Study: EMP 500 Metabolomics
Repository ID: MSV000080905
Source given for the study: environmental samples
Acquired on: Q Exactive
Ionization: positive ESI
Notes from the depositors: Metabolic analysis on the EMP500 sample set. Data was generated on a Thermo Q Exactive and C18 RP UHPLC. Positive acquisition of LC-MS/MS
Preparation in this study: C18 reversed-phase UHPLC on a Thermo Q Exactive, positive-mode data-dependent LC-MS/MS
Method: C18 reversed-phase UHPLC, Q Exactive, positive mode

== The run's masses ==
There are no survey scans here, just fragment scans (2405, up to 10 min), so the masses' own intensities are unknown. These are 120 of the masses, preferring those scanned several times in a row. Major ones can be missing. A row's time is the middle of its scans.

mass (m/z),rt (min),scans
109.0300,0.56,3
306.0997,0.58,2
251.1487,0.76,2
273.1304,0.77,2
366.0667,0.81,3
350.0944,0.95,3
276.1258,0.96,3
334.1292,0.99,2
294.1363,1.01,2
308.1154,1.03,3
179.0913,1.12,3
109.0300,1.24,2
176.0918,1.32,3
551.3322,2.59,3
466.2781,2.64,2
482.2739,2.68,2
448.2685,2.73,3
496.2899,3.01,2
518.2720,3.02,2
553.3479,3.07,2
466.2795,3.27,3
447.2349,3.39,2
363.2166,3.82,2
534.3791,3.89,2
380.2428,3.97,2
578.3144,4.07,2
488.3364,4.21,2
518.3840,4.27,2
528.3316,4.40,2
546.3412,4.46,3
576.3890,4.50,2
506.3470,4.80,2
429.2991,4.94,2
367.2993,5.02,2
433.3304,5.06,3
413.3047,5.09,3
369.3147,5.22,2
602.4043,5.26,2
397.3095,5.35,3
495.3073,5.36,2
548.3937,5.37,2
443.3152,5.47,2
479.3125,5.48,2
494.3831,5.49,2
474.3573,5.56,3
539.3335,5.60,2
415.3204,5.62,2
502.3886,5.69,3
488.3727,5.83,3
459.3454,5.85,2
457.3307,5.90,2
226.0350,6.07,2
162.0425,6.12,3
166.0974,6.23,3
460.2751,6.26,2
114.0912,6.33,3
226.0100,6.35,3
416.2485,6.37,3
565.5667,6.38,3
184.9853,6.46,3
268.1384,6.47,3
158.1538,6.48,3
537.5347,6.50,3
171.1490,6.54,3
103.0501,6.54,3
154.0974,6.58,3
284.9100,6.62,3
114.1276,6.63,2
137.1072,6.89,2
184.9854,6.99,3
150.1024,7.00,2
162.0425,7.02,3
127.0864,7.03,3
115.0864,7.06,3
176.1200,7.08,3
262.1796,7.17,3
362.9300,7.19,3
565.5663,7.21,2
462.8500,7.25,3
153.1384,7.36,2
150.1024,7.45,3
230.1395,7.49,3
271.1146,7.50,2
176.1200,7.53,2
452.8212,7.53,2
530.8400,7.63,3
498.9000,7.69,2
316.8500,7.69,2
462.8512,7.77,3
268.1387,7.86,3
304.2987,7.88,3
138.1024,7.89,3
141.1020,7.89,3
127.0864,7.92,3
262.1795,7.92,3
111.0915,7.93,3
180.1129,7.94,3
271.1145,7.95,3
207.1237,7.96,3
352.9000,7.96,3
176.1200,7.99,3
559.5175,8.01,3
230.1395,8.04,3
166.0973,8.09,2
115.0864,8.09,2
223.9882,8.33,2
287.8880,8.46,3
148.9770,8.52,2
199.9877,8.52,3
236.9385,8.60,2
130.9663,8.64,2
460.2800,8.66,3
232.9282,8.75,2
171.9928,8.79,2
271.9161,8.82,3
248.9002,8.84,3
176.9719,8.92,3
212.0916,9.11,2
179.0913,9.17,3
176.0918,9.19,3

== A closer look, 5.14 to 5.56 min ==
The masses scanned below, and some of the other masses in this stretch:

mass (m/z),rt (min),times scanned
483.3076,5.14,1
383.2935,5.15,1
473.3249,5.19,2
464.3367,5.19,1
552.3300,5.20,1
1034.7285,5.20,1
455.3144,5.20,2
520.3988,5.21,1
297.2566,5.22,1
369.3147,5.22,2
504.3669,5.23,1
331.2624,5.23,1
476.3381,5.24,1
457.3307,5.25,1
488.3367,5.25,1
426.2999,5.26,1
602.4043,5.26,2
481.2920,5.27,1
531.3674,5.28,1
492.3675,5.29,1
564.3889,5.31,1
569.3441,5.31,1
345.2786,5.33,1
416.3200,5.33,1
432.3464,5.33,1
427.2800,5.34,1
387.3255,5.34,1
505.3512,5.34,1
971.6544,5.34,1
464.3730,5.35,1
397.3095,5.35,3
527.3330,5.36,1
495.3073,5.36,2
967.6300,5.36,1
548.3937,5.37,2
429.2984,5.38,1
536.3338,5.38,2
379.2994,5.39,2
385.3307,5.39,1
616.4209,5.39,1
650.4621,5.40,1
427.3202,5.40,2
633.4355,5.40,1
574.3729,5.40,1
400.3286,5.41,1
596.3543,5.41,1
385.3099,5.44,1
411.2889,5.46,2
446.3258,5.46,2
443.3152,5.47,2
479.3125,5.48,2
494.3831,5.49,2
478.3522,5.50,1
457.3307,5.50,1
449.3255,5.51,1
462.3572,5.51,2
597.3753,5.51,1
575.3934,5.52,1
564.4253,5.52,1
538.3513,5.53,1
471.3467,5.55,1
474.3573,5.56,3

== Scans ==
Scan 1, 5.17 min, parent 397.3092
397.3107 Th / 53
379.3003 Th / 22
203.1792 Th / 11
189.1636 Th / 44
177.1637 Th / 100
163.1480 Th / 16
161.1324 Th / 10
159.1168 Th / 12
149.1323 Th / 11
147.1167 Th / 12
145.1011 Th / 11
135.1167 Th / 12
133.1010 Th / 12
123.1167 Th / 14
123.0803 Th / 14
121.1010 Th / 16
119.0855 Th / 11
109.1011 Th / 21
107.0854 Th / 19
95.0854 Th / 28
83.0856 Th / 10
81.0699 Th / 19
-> The ion is C27H41O2+. Confidence 1.00.
Peak assignments: m/z 81.0699 C6H9+; m/z 83.0856 C6H11+; m/z 95.0854 C7H11+; m/z 107.0854 C8H11+; m/z 109.1011 C8H13+; m/z 119.0855 C9H11+; m/z 121.1010 C9H13+; m/z 123.0803 C8H11O+; m/z 123.1167 C9H15+; m/z 133.1010 C10H13+; m/z 135.1167 C10H15+; m/z 145.1011 C11H13+; m/z 147.1167 C11H15+; m/z 149.1323 C11H17+; m/z 159.1168 C12H15+; m/z 161.1324 C12H17+; m/z 163.1480 C12H19+; m/z 177.1637 C13H21+; m/z 189.1636 C14H21+; m/z 203.1792 C15H23+; m/z 379.3003 C27H39O+ loss of H2O; m/z 397.3107 C27H41O2+ precursor

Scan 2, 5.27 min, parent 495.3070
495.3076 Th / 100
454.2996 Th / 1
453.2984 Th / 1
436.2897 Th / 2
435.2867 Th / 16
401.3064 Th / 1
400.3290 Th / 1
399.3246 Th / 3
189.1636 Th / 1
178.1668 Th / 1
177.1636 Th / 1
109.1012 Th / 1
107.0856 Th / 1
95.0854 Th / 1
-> C29H44NaO5+; most likely C29H44O5 as [M+Na]+. No structure assigned. Confidence 0.98.
Candidates for C29H44O5 [M+Na]+, with the chance of each: 0.10 Hecogenin acetate, CC(=O)OC1CCC2(C)C(CCC3C2CC(=O)C2(C)C3CC3OC4(CCC(C)CO4)C(C)C32)C1; 0.90 something else
Peak assignments: m/z 95.0854 C7H11+; m/z 177.1636 C13H21+; m/z 435.2867 C27H40NaO3+ loss of C2H4O2; m/z 453.2984 C27H42NaO4+ loss of C2H2O; m/z 495.3076 C29H44NaO5+ precursor

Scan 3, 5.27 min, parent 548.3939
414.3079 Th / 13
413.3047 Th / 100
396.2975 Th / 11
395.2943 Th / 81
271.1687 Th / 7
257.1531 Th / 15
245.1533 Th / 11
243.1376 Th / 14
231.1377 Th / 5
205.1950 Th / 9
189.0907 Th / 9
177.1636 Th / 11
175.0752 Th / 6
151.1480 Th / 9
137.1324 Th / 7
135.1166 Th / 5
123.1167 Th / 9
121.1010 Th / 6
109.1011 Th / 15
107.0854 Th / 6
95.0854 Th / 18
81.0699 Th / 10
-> [M+NH4]+ of C32H50O6; a weak lead is Phyllactone A, CCC(O)CC(=O)OC1CC2C3(C)CCCC(C)(CC)C3CCC2(C)C2CC(O)C3=C(C(=O)OC3C)C12C or something close to it. Confidence 0.50.
Candidates for C32H50O6 [M+NH4]+, with the chance of each: 0.10 Phyllactone A, CCC(O)CC(=O)OC1CC2C3(C)CCCC(C)(CC)C3CCC2(C)C2CC(O)C3=C(C(=O)OC3C)C12C; 0.90 something else
Peak assignments: m/z 81.0699 C6H9+; m/z 95.0854 C7H11+; m/z 107.0854 C8H11+; m/z 109.1011 C8H13+; m/z 121.1010 C9H13+; m/z 123.1167 C9H15+; m/z 135.1166 C10H15+; m/z 137.1324 C10H17+; m/z 151.1480 C11H19+; m/z 175.0752 C11H11O2+; m/z 177.1636 C13H21+; m/z 189.0907 C12H13O2+; m/z 205.1950 C15H25+; m/z 231.1377 C15H19O2+; m/z 243.1376 C16H19O2+; m/z 245.1533 C16H21O2+; m/z 257.1531 C17H21O2+; m/z 271.1687 C18H23O2+; m/z 413.3047 C27H41O3+

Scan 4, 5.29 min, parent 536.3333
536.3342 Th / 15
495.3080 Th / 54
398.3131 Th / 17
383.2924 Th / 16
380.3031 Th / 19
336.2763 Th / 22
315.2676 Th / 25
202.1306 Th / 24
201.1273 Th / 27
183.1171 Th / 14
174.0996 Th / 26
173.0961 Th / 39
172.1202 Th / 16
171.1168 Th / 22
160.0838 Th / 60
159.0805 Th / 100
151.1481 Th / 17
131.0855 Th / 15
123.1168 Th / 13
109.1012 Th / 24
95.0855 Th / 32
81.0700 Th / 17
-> The ion is C31H47NNaO5+. Another ion of the same compound would help confirm this. Confidence 0.95.
Peak assignments: m/z 81.0700 C6H9+; m/z 95.0855 C7H11+; m/z 109.1012 C8H13+; m/z 123.1168 C9H15+; m/z 131.0855 C10H11+; m/z 151.1481 C11H19+; m/z 159.0805 C11H11O+; m/z 171.1168 C13H15+; m/z 173.0961 C12H13O+; m/z 183.1171 C14H15+; m/z 201.1273 C14H17O+; m/z 315.2676 C22H35O+; m/z 380.3031 C25H41NaO+•; m/z 536.3342 C31H47NNaO5+ precursor

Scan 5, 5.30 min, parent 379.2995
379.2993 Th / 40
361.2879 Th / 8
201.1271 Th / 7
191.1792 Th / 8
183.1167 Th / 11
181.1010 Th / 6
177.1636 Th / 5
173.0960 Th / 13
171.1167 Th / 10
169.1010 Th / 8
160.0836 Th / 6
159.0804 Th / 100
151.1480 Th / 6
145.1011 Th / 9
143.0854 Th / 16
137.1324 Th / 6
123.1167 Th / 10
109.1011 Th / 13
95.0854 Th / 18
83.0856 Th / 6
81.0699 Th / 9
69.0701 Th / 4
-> Ion formula probably C27H39O+. Confidence 0.79.
Peak assignments: m/z 69.0701 C5H9+; m/z 81.0699 C6H9+; m/z 83.0856 C6H11+; m/z 95.0854 C7H11+; m/z 109.1011 C8H13+; m/z 123.1167 C9H15+; m/z 137.1324 C10H17+; m/z 143.0854 C11H11+; m/z 145.1011 C11H13+; m/z 151.1480 C11H19+; m/z 159.0804 C11H11O+; m/z 169.1010 C13H13+; m/z 171.1167 C13H15+; m/z 173.0960 C12H13O+; m/z 177.1636 C13H21+; m/z 181.1010 C14H13+; m/z 183.1167 C14H15+; m/z 191.1792 C14H23+; m/z 201.1271 C14H17O+; m/z 361.2879 C27H37+ loss of H2O; m/z 379.2993 C27H39O+ precursor

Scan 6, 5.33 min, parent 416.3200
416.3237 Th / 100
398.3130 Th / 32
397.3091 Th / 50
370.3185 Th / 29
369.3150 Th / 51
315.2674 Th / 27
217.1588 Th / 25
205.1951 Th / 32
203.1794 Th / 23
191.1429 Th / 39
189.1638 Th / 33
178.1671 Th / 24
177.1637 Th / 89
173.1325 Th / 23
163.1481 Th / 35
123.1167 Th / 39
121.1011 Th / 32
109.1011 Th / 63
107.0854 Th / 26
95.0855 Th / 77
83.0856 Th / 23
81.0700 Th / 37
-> By mass alone: 173.1325 C13H17+, 163.1481 C12H19+, 123.1167 C9H15+, 121.1011 C9H13+, 109.1011 C8H13+, 107.0854 C8H11+, 95.0855 C7H11+, 83.0856 C6H11+, 81.0700 C6H9+. Tentative formulas, best first: C23H46NO3S+ 0.12.

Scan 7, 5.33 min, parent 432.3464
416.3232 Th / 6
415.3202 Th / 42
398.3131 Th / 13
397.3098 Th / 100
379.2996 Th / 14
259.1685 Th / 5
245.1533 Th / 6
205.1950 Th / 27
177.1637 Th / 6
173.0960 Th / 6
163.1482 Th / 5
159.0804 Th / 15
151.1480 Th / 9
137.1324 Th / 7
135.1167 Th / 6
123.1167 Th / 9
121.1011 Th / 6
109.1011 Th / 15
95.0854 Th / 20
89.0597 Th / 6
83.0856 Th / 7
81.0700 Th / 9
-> The ion is C27H46NO3+. Confidence 1.00.
Peak assignments: m/z 81.0700 C6H9+; m/z 83.0856 C6H11+; m/z 95.0854 C7H11+; m/z 109.1011 C8H13+; m/z 121.1011 C9H13+; m/z 123.1167 C9H15+; m/z 135.1167 C10H15+; m/z 137.1324 C10H17+; m/z 151.1480 C11H19+; m/z 159.0804 C11H11O+; m/z 163.1482 C12H19+; m/z 173.0960 C12H13O+; m/z 177.1637 C13H21+; m/z 205.1950 C15H25+; m/z 245.1533 C16H21O2+; m/z 259.1685 C17H23O2+; m/z 379.2996 C27H39O+ loss of 2 H2O + NH3; m/z 397.3098 C27H41O2+ loss of H2O + NH3; m/z 415.3202 C27H43O3+ loss of NH3

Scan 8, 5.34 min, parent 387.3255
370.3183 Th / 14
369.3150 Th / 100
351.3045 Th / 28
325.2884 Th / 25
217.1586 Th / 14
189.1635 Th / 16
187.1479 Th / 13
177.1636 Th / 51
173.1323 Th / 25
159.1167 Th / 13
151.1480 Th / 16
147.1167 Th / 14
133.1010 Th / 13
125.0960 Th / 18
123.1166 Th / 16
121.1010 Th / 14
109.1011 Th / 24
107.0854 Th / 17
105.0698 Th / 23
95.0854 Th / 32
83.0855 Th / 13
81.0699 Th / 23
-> The ion is C26H43O2+. Confidence 1.00.
Peak assignments: m/z 81.0699 C6H9+; m/z 83.0855 C6H11+; m/z 95.0854 C7H11+; m/z 105.0698 C8H9+; m/z 107.0854 C8H11+; m/z 109.1011 C8H13+; m/z 121.1010 C9H13+; m/z 123.1166 C9H15+; m/z 125.0960 C8H13O+; m/z 133.1010 C10H13+; m/z 147.1167 C11H15+; m/z 151.1480 C11H19+; m/z 159.1167 C12H15+; m/z 173.1323 C13H17+; m/z 177.1636 C13H21+; m/z 187.1479 C14H19+; m/z 189.1635 C14H21+; m/z 217.1586 C15H21O+; m/z 325.2884 C24H37+ loss of C2H6O2; m/z 351.3045 C26H39+ loss of 2 H2O; m/z 369.3150 C26H41O+ loss of H2O

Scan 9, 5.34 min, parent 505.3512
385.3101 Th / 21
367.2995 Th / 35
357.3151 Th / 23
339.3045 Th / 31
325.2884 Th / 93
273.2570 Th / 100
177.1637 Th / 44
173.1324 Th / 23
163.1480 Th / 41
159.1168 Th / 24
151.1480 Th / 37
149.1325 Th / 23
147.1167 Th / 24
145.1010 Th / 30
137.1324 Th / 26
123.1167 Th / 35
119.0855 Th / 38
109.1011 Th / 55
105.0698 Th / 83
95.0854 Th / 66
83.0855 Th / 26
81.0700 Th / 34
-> C30H49O6+; most likely C30H48O6 as [M+H]+. No structure assigned. Confidence 0.83.
Peak assignments: m/z 81.0700 C6H9+; m/z 83.0855 C6H11+; m/z 95.0854 C7H11+; m/z 105.0698 C8H9+; m/z 109.1011 C8H13+; m/z 119.0855 C9H11+; m/z 123.1167 C9H15+; m/z 137.1324 C10H17+; m/z 145.1010 C11H13+; m/z 147.1167 C11H15+; m/z 149.1325 C11H17+; m/z 151.1480 C11H19+; m/z 159.1168 C12H15+; m/z 163.1480 C12H19+; m/z 173.1324 C13H17+; m/z 177.1637 C13H21+; m/z 273.2570 C20H33+; m/z 325.2884 C24H37+; m/z 339.3045 C25H39+; m/z 357.3151 C25H41O+; m/z 367.2995 C26H39O+; m/z 385.3101 C26H41O2+

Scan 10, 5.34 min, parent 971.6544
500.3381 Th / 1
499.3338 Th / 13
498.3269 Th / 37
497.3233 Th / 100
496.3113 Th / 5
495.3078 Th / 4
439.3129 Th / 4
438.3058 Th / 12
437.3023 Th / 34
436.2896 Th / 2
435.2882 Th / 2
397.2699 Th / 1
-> Ion formula probably C58H92NaO10+. Another ion of the same compound would help confirm this. Confidence 0.69.
Peak assignments: m/z 437.3023 C27H42NaO3+; m/z 497.3233 C29H46NaO5+

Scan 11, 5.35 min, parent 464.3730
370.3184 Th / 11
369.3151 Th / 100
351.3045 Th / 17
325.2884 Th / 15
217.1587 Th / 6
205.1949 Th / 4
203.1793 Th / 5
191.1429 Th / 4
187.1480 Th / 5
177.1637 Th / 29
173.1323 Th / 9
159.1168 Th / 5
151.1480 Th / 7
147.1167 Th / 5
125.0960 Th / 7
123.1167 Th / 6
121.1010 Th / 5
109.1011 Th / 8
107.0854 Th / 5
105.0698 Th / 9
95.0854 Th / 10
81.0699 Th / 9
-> [M+NH4]+ of C28H46O4; a weak lead is CCC1(C)CCCC2(C)C1CCC1(C)C3CC(O)C(C(C)=O)CC3(C)C(OC(C)=O)CC21 or something close to it. Confidence 0.51.
Candidates for C28H46O4 [M+NH4]+, with the chance of each: 0.26 CCC1(C)CCCC2(C)C1CCC1(C)C3CC(O)C(C(C)=O)CC3(C)C(OC(C)=O)CC21; 0.74 something else
Peak assignments: m/z 81.0699 C6H9+; m/z 95.0854 C7H11+; m/z 105.0698 C8H9+; m/z 107.0854 C8H11+; m/z 109.1011 C8H13+; m/z 121.1010 C9H13+; m/z 123.1167 C9H15+; m/z 125.0960 C8H13O+; m/z 147.1167 C11H15+; m/z 151.1480 C11H19+; m/z 159.1168 C12H15+; m/z 173.1323 C13H17+; m/z 177.1637 C13H21+; m/z 187.1480 C14H19+; m/z 191.1429 C13H19O+; m/z 203.1793 C15H23+; m/z 205.1949 C15H25+; m/z 217.1587 C15H21O+; m/z 351.3045 C26H39+; m/z 369.3151 C26H41O+

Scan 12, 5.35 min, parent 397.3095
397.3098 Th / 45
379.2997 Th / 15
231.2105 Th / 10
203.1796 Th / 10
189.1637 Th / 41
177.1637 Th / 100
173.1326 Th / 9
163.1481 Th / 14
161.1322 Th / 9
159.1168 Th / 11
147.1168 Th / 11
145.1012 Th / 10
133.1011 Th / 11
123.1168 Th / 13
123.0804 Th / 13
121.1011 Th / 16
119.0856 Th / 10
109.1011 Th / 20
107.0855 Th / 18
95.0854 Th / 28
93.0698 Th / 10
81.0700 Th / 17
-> The ion is C27H41O2+. Confidence 1.00.
Peak assignments: m/z 81.0700 C6H9+; m/z 93.0698 C7H9+; m/z 95.0854 C7H11+; m/z 107.0855 C8H11+; m/z 109.1011 C8H13+; m/z 119.0856 C9H11+; m/z 121.1011 C9H13+; m/z 123.0804 C8H11O+; m/z 123.1168 C9H15+; m/z 133.1011 C10H13+; m/z 145.1012 C11H13+; m/z 147.1168 C11H15+; m/z 159.1168 C12H15+; m/z 161.1322 C12H17+; m/z 163.1481 C12H19+; m/z 173.1326 C13H17+; m/z 177.1637 C13H21+; m/z 189.1637 C14H21+; m/z 203.1796 C15H23+; m/z 231.2105 C17H27+; m/z 379.2997 C27H39O+ loss of H2O; m/z 397.3098 C27H41O2+ precursor

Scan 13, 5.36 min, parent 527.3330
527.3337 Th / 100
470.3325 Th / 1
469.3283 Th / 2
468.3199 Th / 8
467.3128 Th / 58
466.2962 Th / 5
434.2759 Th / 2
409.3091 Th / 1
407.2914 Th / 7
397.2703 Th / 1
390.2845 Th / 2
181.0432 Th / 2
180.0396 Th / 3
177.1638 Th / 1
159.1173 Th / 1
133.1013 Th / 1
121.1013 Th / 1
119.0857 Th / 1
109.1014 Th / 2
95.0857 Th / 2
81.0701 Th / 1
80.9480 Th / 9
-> Appears at about the same time as scan 9, and the two masses fit one molecule, C30H48O6, as [M+H]+ there and [M+Na]+ here. The ion is then C30H48NaO6+.
Candidates for C30H48O6 [M+Na]+, with the chance of each: 0.15 CC(=O)OCCCC(C)C1CCC2C3CC(OC(C)=O)C4CC(OC(C)=O)CCC4(C)C3CCC12C; 0.12 CCOC(=O)CCC(C)C1CCC2C3CC(OC(C)=O)C4CC(OC(C)=O)CCC4(C)C3CCC12C; 0.04 CCOC(=O)CCC(C)C1CCC2C3C(OC(C)=O)CC4CC(OC(C)=O)CCC4(C)C3CCC12C; 0.69 something else
Peak assignments: m/z 407.2914 C26H40NaO2+; m/z 467.3128 C28H44NaO4+ loss of C2H4O2; m/z 468.3199 C28H45NaO4+•; m/z 527.3337 C30H48NaO6+ precursor

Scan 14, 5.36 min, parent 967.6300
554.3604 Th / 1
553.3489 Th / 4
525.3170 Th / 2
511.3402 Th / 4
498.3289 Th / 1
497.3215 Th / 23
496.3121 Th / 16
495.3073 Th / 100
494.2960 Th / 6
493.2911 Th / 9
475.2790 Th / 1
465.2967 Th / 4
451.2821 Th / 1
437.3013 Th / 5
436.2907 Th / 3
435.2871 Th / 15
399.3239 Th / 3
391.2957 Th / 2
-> C58H88NaO10+; most likely C29H44O5 as [2M+Na]+. No structure assigned. Another ion of the same compound would help confirm this. Confidence 0.80.
Peak assignments: m/z 437.3013 C27H42NaO3+; m/z 495.3073 C29H44NaO5+

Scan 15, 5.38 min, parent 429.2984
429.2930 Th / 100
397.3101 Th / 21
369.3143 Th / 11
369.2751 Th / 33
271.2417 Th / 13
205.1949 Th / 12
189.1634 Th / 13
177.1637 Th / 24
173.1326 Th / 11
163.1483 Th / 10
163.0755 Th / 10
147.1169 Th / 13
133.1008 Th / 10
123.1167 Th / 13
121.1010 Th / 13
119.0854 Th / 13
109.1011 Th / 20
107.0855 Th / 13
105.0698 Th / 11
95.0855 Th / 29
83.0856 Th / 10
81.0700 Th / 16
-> By mass alone: 173.1326 C13H17+, 163.1483 C12H19+, 147.1169 C11H15+, 133.1008 C10H13+, 123.1167 C9H15+, 121.1010 C9H13+, 119.0854 C9H11+, 109.1011 C8H13+, 107.0855 C8H11+, 105.0698 C8H9+, 95.0855 C7H11+, 83.0856 C6H11+, 81.0700 C6H9+. Tentative formulas, best first: C25H42NaO4+ 0.18.

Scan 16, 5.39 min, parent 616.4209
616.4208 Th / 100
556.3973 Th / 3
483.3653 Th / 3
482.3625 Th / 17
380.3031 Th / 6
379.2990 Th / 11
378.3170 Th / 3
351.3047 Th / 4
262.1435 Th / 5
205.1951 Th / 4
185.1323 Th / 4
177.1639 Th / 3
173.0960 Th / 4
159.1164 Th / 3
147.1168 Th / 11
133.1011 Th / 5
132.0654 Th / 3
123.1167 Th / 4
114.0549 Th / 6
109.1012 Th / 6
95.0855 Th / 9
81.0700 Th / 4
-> Tentative formulas, best first: C36H58NO7+ 0.78. Under C36H58NO7+: fragments: 556.3973 C34H54NO5+, 482.3625 C31H48NO3+, 379.2990 C27H39O+, 378.3170 C27H40N+, 351.3047 C26H39+, 262.1435 C15H20NO3+, 205.1951 C15H25+, 185.1323 C14H17+, 177.1639 C13H21+, 173.0960 C12H13O+, 159.1164 C12H15+, 147.1168 C11H15+, 133.1011 C10H13+, 123.1167 C9H15+, 109.1012 C8H13+, 95.0855 C7H11+, 81.0700 C6H9+.

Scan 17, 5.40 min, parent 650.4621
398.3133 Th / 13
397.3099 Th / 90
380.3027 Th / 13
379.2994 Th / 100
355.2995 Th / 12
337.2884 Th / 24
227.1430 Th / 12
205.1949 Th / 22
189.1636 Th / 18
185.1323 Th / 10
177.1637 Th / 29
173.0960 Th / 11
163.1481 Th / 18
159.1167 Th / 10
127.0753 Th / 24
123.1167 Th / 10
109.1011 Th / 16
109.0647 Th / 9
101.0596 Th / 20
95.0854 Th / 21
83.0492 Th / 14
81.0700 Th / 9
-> C37H64NO8+; most likely C37H60O8 as [M+NH4]+. No structure assigned. Confidence 0.99.
Peak assignments: m/z 81.0700 C6H9+; m/z 83.0492 C5H7O+; m/z 95.0854 C7H11+; m/z 101.0596 C5H9O2+; m/z 109.0647 C7H9O+; m/z 109.1011 C8H13+; m/z 123.1167 C9H15+; m/z 127.0753 C7H11O2+; m/z 159.1167 C12H15+; m/z 163.1481 C12H19+; m/z 173.0960 C12H13O+; m/z 177.1637 C13H21+; m/z 185.1323 C14H17+; m/z 189.1636 C14H21+; m/z 205.1949 C15H25+; m/z 227.1430 C16H19O+; m/z 337.2884 C25H37+; m/z 355.2995 C25H39O+; m/z 397.3099 C27H41O2+

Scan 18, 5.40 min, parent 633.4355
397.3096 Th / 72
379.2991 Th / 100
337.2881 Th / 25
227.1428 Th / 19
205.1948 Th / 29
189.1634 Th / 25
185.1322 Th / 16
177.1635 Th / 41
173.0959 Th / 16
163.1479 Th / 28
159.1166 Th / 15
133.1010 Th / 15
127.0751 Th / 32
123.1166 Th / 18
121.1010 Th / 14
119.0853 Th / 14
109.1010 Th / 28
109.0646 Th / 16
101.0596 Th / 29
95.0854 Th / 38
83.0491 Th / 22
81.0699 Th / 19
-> Elutes with scan 17, and together they fit one molecule, C37H60O8, as [M+NH4]+ there and [M+H]+ here. The ion is then C37H61O8+.
Peak assignments: m/z 81.0699 C6H9+; m/z 83.0491 C5H7O+; m/z 95.0854 C7H11+; m/z 101.0596 C5H9O2+; m/z 109.0646 C7H9O+; m/z 109.1010 C8H13+; m/z 119.0853 C9H11+; m/z 121.1010 C9H13+; m/z 123.1166 C9H15+; m/z 127.0751 C7H11O2+; m/z 133.1010 C10H13+; m/z 159.1166 C12H15+; m/z 163.1479 C12H19+; m/z 173.0959 C12H13O+; m/z 177.1635 C13H21+; m/z 185.1322 C14H17+; m/z 189.1634 C14H21+; m/z 205.1948 C15H25+; m/z 227.1428 C16H19O+; m/z 337.2881 C25H37+; m/z 379.2991 C27H39O+; m/z 397.3096 C27H41O2+

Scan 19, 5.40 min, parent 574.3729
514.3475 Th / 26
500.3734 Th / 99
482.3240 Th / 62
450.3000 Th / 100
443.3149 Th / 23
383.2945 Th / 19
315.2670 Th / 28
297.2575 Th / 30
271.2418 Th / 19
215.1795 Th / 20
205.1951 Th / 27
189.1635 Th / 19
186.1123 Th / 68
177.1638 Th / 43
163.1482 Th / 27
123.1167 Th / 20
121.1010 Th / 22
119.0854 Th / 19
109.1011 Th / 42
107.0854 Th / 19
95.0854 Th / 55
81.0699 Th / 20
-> C33H52NO7+; most likely C33H51NO7 as [M+H]+. No structure assigned. Confidence 0.82.
Peak assignments: m/z 81.0699 C6H9+; m/z 95.0854 C7H11+; m/z 107.0854 C8H11+; m/z 109.1011 C8H13+; m/z 119.0854 C9H11+; m/z 121.1010 C9H13+; m/z 123.1167 C9H15+; m/z 163.1482 C12H19+; m/z 177.1638 C13H21+; m/z 186.1123 C9H16NO3+; m/z 189.1635 C14H21+; m/z 205.1951 C15H25+; m/z 215.1795 C16H23+; m/z 271.2418 C20H31+; m/z 297.2575 C22H33+; m/z 315.2670 C22H35O+; m/z 383.2945 C26H39O2+; m/z 443.3149 C28H43O4+; m/z 500.3734 C31H50NO4+ loss of C2H2O3

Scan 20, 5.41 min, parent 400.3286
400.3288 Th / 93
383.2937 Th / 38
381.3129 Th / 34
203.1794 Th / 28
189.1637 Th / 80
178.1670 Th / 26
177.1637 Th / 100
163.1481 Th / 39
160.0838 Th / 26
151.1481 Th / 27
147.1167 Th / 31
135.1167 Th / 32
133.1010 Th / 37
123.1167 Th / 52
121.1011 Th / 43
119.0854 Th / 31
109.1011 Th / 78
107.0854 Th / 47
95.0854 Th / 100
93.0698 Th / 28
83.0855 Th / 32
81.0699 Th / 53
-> By mass alone: 163.1481 C12H19+, 151.1481 C11H19+, 147.1167 C11H15+, 135.1167 C10H15+, 133.1010 C10H13+, 123.1167 C9H15+, 121.1011 C9H13+, 119.0854 C9H11+, 109.1011 C8H13+, 107.0854 C8H11+, 95.0854 C7H11+, 93.0698 C7H9+, 83.0855 C6H11+, 81.0699 C6H9+.

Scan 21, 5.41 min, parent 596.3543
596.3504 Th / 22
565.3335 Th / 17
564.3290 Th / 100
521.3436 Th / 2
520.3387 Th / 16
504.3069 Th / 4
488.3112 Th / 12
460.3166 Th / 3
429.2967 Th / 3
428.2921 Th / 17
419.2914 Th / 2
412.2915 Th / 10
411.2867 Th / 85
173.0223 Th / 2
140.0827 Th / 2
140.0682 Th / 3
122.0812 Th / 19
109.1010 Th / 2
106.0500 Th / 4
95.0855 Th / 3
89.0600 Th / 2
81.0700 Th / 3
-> Comes out with scan 19, and the two masses fit one molecule, C33H51NO7, as [M+H]+ there and [M+Na]+ here. So this ion is probably C33H51NNaO7+.
Peak assignments: m/z 106.0500 C3H8NO3+; m/z 122.0812 C4H12NO3+; m/z 411.2867 C25H40NaO3+; m/z 428.2921 C28H39NNaO+; m/z 520.3387 C31H47NNaO4+ loss of C2H4O3; m/z 564.3290 C32H47NNaO6+ loss of CH4O; m/z 596.3504 C33H51NNaO7+ precursor

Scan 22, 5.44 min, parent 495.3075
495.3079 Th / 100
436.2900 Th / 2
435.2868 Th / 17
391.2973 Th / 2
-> Ion formula probably C29H44NaO5+. Confidence 0.89.
Peak assignments: m/z 391.2973 C26H40NaO+; m/z 435.2868 C27H40NaO3+ loss of C2H4O2; m/z 495.3079 C29H44NaO5+ precursor

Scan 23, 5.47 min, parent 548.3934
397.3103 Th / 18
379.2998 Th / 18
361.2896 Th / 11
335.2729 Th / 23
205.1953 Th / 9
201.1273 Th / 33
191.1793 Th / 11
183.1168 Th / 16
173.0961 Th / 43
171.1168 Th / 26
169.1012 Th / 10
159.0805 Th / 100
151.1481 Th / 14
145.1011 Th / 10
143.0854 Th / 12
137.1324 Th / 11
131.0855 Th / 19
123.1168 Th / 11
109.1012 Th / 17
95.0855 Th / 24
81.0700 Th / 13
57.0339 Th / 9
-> C32H54NO6+; most likely C32H50O6 as [M+NH4]+. No structure assigned. Confidence 0.82.
Peak assignments: m/z 57.0339 C3H5O+; m/z 81.0700 C6H9+; m/z 95.0855 C7H11+; m/z 109.1012 C8H13+; m/z 123.1168 C9H15+; m/z 131.0855 C10H11+; m/z 137.1324 C10H17+; m/z 143.0854 C11H11+; m/z 145.1011 C11H13+; m/z 151.1481 C11H19+; m/z 159.0805 C11H11O+; m/z 169.1012 C13H13+; m/z 171.1168 C13H15+; m/z 173.0961 C12H13O+; m/z 183.1168 C14H15+; m/z 191.1793 C14H23+; m/z 201.1273 C14H17O+; m/z 205.1953 C15H25+; m/z 397.3103 C27H41O2+

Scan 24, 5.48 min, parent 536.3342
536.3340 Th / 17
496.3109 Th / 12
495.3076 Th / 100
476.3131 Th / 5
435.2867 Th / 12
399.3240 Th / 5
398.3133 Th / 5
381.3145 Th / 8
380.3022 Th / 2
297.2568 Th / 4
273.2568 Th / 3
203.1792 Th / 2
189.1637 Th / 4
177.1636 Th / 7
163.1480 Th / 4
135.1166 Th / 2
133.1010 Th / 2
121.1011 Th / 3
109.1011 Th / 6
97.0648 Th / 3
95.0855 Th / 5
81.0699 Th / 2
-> Ion formula probably C31H47NNaO5+. Another ion of the same compound would help confirm this. Confidence 0.85.
Peak assignments: m/z 95.0855 C7H11+; m/z 109.1011 C8H13+; m/z 177.1636 C13H21+; m/z 189.1637 C14H21+; m/z 435.2867 C27H40NaO3+; m/z 476.3131 C29H43NNaO3+ loss of C2H4O2; m/z 495.3076 C29H44NaO5+ loss of C2H3N; m/z 536.3340 C31H47NNaO5+ precursor

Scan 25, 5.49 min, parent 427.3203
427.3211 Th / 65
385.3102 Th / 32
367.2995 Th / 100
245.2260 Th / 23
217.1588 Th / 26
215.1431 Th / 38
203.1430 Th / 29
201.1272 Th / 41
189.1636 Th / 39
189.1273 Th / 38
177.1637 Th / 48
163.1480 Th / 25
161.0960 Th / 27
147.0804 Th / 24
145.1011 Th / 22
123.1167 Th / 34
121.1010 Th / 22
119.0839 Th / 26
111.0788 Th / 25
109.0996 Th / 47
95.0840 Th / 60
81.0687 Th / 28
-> The ion is C28H43O3+. Confidence 0.99.
Peak assignments: m/z 121.1010 C9H13+; m/z 123.1167 C9H15+; m/z 145.1011 C11H13+; m/z 147.0804 C10H11O+; m/z 161.0960 C11H13O+; m/z 163.1480 C12H19+; m/z 177.1637 C13H21+; m/z 189.1273 C13H17O+; m/z 189.1636 C14H21+; m/z 201.1272 C14H17O+; m/z 203.1430 C14H19O+; m/z 215.1431 C15H19O+; m/z 217.1588 C15H21O+; m/z 245.2260 C18H29+; m/z 367.2995 C26H39O+ loss of C2H4O2; m/z 385.3102 C26H41O2+ loss of C2H2O; m/z 427.3211 C28H43O3+ precursor

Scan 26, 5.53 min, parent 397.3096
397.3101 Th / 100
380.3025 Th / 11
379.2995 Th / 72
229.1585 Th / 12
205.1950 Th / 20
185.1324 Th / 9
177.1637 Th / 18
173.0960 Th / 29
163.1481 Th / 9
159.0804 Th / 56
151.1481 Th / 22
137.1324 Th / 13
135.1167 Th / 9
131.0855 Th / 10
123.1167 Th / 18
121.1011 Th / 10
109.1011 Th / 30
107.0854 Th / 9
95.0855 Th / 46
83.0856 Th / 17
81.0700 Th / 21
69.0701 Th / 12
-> The ion is C27H41O2+. Confidence 1.00.
Peak assignments: m/z 69.0701 C5H9+; m/z 81.0700 C6H9+; m/z 83.0856 C6H11+; m/z 95.0855 C7H11+; m/z 107.0854 C8H11+; m/z 109.1011 C8H13+; m/z 121.1011 C9H13+; m/z 123.1167 C9H15+; m/z 131.0855 C10H11+; m/z 135.1167 C10H15+; m/z 137.1324 C10H17+; m/z 151.1481 C11H19+; m/z 159.0804 C11H11O+; m/z 163.1481 C12H19+; m/z 173.0960 C12H13O+; m/z 177.1637 C13H21+; m/z 185.1324 C14H17+; m/z 205.1950 C15H25+; m/z 229.1585 C16H21O+; m/z 379.2995 C27H39O+ loss of H2O; m/z 397.3101 C27H41O2+ precursor

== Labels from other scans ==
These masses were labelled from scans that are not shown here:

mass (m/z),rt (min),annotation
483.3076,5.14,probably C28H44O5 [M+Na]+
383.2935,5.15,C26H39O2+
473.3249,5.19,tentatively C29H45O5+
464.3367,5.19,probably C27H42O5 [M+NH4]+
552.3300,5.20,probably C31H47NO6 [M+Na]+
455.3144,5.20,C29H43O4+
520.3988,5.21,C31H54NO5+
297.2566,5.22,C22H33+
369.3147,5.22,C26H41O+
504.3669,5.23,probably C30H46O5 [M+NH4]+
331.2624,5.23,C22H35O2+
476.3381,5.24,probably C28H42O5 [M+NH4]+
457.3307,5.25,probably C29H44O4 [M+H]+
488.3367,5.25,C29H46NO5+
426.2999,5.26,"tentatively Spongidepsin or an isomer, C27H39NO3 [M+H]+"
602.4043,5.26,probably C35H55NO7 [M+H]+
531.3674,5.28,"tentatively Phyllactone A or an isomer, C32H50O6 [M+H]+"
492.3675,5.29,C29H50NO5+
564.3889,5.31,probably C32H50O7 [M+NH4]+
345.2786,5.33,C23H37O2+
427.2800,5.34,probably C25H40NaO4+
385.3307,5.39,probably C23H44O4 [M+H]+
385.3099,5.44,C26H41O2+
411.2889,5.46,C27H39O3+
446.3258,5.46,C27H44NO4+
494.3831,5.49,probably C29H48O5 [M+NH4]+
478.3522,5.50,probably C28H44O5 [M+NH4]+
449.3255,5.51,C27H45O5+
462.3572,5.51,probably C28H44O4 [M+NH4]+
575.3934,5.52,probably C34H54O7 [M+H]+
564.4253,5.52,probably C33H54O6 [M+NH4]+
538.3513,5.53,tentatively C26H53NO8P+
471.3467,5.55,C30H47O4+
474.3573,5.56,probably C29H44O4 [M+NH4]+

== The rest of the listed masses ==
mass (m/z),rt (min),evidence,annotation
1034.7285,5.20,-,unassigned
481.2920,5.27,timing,probably [M+Na]+ of the molecule that gives 476.3381 (C28H42O5)
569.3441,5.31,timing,probably [M+Na]+ of the molecule that gives 564.3889 (C32H50O7)
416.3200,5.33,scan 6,unassigned
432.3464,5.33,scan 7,C27H46NO3+
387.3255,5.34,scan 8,C26H43O2+
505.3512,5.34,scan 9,probably C30H48O6 [M+H]+
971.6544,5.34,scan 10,tentatively C58H92NaO10+
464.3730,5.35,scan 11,"tentatively CCC1(C)CCCC2(C)C1CCC1(C)C3CC(O)C(C(C)=O)CC3(C)C(OC(C)=O)CC21 or an isomer, C28H46O4 [M+NH4]+"
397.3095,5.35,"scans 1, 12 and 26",C27H41O2+
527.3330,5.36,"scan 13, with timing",probably [M+Na]+ of the molecule that gives 505.3512 (C30H48O6)
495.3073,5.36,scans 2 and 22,probably C29H44O5 [M+Na]+
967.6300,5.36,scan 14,probably C29H44O5 [2M+Na]+
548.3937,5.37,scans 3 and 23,"tentatively Phyllactone A or an isomer, C32H50O6 [M+NH4]+"
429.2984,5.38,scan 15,unassigned
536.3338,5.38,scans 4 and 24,probably C31H47NNaO5+
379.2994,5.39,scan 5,tentatively C27H39O+
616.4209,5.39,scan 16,unassigned
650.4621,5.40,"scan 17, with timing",probably [M+NH4]+ of the molecule that gives 633.4355 (C37H60O8)
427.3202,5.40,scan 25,C28H43O3+
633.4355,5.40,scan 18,probably C37H60O8 [M+H]+
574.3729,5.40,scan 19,probably C33H51NO7 [M+H]+
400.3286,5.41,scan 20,unassigned
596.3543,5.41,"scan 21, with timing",probably [M+Na]+ of the molecule that gives 574.3729 (C33H51NO7)
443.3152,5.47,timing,probably [M+H-H2O]+ of the molecule that gives 478.3522 (C28H44O5)
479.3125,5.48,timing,probably [M+Na]+ of the molecule that gives 474.3573 (C29H44O4)
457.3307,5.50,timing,probably [M+H]+ of the molecule that gives 474.3573 (C29H44O4)
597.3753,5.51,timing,probably [M+Na]+ of the molecule that gives 575.3934 (C34H54O7)

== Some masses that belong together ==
- At 5.24 min, 2 masses probably come from one molecule, C28H42O5: 476.3381 [M+NH4]+ and 481.2920 [M+Na]+.
- At 5.31 min, 2 masses probably come from one molecule, C32H50O7: 564.3889 [M+NH4]+ and 569.3441 [M+Na]+.
- At 5.34 min, 2 masses probably come from one molecule, C30H48O6: 505.3512 [M+H]+ and 527.3330 [M+Na]+.
- At 5.40 min, 2 masses probably come from one molecule, C37H60O8: 633.4355 [M+H]+ and 650.4621 [M+NH4]+.
- At 5.40 min, 2 masses probably come from one molecule, C33H51NO7: 574.3729 [M+H]+ and 596.3543 [M+Na]+.
- At 5.50 min, 2 masses probably come from one molecule, C28H44O5: 478.3522 [M+NH4]+ and 443.3152 [M+H-H2O]+.
- At 5.52 min, 2 masses probably come from one molecule, C34H54O7: 575.3934 [M+H]+ and 597.3753 [M+Na]+.
- At 5.56 min, 3 masses probably come from one molecule, C29H44O4: 474.3573 [M+NH4]+, 457.3307 [M+H]+ and 479.3125 [M+Na]+.